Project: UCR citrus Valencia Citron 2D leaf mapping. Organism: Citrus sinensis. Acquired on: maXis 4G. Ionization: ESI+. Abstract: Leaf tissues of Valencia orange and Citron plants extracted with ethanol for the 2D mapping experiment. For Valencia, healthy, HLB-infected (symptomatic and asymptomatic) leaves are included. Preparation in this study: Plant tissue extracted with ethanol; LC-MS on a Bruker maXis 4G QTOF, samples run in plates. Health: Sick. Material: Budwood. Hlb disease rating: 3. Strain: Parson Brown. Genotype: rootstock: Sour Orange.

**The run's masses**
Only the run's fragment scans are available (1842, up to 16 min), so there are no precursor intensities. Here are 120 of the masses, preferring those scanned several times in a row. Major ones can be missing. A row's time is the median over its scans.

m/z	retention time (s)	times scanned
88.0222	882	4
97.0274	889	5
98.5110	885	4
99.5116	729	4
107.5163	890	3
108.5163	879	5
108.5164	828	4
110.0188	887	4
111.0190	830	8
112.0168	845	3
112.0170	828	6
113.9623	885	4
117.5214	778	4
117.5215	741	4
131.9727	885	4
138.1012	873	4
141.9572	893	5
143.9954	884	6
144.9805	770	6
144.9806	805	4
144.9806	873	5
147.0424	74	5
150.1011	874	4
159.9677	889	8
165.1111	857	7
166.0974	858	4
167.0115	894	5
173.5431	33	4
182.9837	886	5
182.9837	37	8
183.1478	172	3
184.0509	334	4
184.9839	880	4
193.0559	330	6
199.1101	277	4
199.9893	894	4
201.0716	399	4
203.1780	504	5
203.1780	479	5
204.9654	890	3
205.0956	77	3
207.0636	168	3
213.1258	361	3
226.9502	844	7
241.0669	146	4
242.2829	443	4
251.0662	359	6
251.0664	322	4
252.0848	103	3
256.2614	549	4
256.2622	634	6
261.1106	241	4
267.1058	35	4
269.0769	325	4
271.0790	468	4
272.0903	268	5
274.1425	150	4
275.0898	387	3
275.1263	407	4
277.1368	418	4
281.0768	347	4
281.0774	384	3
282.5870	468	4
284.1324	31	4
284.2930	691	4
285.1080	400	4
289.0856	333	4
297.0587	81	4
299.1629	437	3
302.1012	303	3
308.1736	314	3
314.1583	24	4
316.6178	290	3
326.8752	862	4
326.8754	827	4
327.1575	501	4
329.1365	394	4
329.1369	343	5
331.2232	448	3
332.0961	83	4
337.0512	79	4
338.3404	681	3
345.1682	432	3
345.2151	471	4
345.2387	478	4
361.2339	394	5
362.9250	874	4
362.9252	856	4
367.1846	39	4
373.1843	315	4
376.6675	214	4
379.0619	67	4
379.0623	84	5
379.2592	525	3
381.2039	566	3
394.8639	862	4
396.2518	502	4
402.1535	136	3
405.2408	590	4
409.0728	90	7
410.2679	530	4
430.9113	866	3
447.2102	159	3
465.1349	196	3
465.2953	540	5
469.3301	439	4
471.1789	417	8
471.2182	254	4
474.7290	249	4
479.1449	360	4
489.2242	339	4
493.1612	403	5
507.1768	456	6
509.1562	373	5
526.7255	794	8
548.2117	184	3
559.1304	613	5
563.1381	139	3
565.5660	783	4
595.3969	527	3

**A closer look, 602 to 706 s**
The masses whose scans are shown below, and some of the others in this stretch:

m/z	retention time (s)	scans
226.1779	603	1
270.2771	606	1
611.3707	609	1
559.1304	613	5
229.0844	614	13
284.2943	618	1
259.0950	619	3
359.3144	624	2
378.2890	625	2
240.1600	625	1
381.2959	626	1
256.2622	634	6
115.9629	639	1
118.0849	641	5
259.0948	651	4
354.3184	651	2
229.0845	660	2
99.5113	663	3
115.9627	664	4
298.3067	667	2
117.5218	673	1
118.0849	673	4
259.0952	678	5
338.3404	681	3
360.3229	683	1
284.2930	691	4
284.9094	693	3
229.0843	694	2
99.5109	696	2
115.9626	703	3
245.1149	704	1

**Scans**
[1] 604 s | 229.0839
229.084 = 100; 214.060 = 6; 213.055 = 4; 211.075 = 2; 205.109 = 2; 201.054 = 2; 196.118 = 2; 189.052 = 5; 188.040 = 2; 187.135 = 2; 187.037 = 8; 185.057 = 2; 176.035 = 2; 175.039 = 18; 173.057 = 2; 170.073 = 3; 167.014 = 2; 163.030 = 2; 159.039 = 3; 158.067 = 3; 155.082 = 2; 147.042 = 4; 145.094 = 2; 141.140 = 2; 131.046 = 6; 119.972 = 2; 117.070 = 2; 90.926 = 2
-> The ion is C14H13O3+. This scan alone may not settle the call.

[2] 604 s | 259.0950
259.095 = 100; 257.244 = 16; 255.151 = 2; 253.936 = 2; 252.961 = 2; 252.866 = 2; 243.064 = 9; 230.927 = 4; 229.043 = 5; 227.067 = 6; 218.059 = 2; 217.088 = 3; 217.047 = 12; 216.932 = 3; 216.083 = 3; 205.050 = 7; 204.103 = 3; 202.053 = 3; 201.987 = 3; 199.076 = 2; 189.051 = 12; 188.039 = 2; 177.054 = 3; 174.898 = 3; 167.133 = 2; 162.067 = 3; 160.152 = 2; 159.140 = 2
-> The ion is C15H15O4+. This scan alone may not settle the call.

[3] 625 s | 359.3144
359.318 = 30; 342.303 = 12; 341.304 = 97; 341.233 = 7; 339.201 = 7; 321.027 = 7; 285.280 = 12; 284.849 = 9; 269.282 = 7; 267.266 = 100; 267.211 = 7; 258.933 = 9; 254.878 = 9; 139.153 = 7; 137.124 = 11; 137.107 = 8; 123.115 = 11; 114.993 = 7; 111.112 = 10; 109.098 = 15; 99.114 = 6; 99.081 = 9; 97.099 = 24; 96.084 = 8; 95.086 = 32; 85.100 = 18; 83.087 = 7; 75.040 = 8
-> Ion C21H43O4+, likely [M+H]+ of C21H42O4; structure open. This scan alone may not settle the call.
Peaks:
- 341.304: C21H41O3+ loss of H2O
- 269.282: C18H37O+ loss of C3H6O3
- 267.266: C18H35O+ loss of C3H8O3
- 123.115: C9H15+
- 99.081: C6H11O+
- 95.086: C7H11+
- 85.100: C6H13+

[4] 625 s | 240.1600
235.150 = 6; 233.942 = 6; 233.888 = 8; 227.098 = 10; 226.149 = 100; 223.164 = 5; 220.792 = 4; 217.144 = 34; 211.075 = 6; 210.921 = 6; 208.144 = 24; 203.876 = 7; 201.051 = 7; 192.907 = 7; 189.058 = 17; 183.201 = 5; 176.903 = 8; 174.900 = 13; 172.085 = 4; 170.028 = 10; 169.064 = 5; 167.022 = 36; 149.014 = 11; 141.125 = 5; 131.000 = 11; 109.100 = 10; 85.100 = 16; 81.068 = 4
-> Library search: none. Formula: undetermined. Fragments with one fitting formula: 109.100 C8H13+, 85.100 C6H13+.

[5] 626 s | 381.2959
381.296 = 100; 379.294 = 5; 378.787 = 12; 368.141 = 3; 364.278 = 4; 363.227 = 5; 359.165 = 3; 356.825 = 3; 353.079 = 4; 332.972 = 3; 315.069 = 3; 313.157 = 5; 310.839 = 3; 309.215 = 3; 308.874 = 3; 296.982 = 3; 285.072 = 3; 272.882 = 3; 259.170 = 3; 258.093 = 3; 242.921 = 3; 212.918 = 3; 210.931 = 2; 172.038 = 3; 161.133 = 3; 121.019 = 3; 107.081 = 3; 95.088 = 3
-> Comes out with scan 3, and together they fit one molecule, C21H42O4, as [M+H]+ there and [M+Na]+ here. That would make the ion C21H42NaO4+.

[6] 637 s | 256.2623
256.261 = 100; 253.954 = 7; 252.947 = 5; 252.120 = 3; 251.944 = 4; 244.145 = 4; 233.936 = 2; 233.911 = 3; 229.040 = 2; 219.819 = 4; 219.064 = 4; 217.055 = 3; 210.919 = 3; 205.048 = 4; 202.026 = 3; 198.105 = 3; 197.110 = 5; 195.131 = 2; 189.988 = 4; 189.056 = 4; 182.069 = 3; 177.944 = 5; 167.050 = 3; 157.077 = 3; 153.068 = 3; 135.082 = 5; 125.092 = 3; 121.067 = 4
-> The ion is C16H34NO+. This scan alone may not settle the call.

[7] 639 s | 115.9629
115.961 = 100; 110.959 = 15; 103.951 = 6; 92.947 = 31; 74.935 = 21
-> Likely inorganic or metal-containing ion.

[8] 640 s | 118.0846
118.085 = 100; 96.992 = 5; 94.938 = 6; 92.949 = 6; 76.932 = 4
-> Ion formula probably C5H12NO2+.

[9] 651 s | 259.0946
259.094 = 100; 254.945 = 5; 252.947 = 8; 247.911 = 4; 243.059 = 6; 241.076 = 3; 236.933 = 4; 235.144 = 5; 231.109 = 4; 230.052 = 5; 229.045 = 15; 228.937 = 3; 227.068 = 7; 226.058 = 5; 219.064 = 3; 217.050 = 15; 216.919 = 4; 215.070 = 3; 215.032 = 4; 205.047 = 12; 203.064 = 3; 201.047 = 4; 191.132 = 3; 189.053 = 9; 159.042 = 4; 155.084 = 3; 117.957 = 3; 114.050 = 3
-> Ion formula probably C15H15O4+.

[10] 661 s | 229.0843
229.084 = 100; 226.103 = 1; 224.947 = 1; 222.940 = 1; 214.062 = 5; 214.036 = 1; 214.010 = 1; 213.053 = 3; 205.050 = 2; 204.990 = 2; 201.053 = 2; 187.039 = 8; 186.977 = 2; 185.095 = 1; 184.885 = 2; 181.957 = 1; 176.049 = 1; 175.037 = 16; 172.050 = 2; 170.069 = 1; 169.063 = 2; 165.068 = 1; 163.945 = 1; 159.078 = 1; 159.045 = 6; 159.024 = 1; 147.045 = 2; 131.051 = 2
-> Ion formula probably C14H13O3+. Class: Coumarins and derivatives.
Candidates for C14H14O4 [M+H-H2O]+, with the chance of each:
- Marmesin, CC(C)(O)C1Cc2cc3ccc(=O)oc3cc2O1, p=0.10
- CC1(C)Oc2ccc3ccc(=O)oc3c2CC1O, p=0.03
- other, p=0.87
Peaks:
- 229.084: precursor
- 213.053: C13H9O3+ loss of CH4
- 201.053: C12H9O3+ loss of C2H4
- 185.095: C13H13O+ loss of CO2
- 175.037: C10H7O3+ loss of C4H6
- 169.063: C12H9O+ loss of C2H4O2
- 165.068: C13H9+ loss of CH2O2 + H2O
- 159.078: C11H11O+ loss of C3H2O2

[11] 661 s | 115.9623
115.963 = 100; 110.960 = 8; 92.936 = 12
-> Likely inorganic or metal-containing ion. This scan alone may not settle the call.

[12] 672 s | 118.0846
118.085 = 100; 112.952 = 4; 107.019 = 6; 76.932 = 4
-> Likely inorganic or metal-containing ion. This scan alone may not settle the call.

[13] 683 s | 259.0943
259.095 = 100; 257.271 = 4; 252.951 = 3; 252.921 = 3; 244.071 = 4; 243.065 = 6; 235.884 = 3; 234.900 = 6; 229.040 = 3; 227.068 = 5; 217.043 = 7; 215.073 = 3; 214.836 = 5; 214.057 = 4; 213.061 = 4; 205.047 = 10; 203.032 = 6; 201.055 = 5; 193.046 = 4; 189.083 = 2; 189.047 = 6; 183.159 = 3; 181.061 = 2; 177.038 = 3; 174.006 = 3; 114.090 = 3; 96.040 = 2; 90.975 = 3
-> The ion is C15H15O4+. This scan alone may not settle the call.

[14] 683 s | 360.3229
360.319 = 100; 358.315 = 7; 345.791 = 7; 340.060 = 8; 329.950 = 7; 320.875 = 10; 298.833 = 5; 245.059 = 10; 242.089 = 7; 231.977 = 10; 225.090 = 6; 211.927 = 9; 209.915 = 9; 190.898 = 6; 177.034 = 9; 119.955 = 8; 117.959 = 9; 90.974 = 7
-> The ion is C22H43NNaO+. This ion alone may not settle the call.

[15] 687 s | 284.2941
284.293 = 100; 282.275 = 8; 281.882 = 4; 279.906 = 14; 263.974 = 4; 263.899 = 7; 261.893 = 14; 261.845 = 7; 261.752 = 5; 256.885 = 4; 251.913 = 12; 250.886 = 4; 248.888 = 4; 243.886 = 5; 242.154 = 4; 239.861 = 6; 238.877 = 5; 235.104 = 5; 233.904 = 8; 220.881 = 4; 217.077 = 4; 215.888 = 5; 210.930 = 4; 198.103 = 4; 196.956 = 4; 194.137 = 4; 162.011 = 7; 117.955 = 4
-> Ion formula probably C18H38NO+.

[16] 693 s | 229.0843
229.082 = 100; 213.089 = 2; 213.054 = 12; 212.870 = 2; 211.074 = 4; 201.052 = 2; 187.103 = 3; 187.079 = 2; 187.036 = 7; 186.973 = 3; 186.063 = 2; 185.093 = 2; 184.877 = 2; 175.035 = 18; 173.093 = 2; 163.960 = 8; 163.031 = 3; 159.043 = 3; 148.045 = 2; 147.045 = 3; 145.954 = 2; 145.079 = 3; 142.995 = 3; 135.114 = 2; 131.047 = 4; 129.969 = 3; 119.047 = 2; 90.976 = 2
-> The ion is C14H13O3+. This scan alone may not settle the call.

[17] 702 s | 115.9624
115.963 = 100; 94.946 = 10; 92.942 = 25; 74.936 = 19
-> Likely inorganic or metal-containing ion. This scan alone may not settle the call.

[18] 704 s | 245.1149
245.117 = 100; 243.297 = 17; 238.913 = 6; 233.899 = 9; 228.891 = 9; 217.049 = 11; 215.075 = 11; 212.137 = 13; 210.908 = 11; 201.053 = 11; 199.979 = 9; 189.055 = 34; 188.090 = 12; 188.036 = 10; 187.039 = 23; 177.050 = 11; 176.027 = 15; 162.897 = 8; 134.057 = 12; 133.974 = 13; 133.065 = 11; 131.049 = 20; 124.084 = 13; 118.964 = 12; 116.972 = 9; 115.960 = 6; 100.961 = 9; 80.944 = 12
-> The ion is C15H17O3+. This scan alone may not settle the call.

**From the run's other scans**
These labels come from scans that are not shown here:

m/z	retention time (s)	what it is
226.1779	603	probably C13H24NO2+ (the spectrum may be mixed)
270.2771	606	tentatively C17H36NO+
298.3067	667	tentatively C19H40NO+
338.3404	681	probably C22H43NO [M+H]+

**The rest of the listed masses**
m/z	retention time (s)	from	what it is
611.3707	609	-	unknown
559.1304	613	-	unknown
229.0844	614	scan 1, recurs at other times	probably C14H13O3+ (perhaps background, or a peak's tail)
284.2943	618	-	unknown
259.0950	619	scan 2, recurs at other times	probably C15H15O4+ (perhaps background, or a peak's tail)
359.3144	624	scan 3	probably C21H42O4 [M+H]+
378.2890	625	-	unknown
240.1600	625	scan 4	unknown
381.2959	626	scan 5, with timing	probably [M+Na]+ of the molecule that gives 359.3144 (C21H42O4)
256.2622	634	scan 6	probably C16H34NO+
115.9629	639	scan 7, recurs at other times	probably an inorganic or metal-containing ion (perhaps background, or a peak's tail)
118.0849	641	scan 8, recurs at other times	tentatively C5H12NO2+ (perhaps background, or a peak's tail)
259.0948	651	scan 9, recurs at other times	tentatively C15H15O4+ (perhaps background, or a peak's tail)
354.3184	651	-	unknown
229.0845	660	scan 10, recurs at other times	tentatively C14H13O3+ (perhaps background, or a peak's tail)
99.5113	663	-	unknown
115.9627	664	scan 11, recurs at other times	probably an inorganic or metal-containing ion (perhaps background, or a peak's tail)
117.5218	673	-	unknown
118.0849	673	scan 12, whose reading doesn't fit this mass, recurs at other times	unknown (perhaps background, or a peak's tail)
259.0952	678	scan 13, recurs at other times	probably C15H15O4+ (perhaps background, or a peak's tail)
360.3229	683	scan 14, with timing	probably [M+Na]+ of the molecule that gives 338.3404 (C22H43NO)
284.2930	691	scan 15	tentatively C18H38NO+
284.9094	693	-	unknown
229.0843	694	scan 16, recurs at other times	probably C14H13O3+ (perhaps background, or a peak's tail)
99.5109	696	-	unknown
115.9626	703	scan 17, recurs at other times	probably an inorganic or metal-containing ion (perhaps background, or a peak's tail)
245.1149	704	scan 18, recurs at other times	probably C15H17O3+ (perhaps background, or a peak's tail)

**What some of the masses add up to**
- At 624 s, 2 masses probably come from one molecule, C21H42O4: 359.3144 [M+H]+ and 381.2959 [M+Na]+.
- At 681 s, 2 masses probably come from one molecule, C22H43NO: 338.3404 [M+H]+ and 360.3229 [M+Na]+.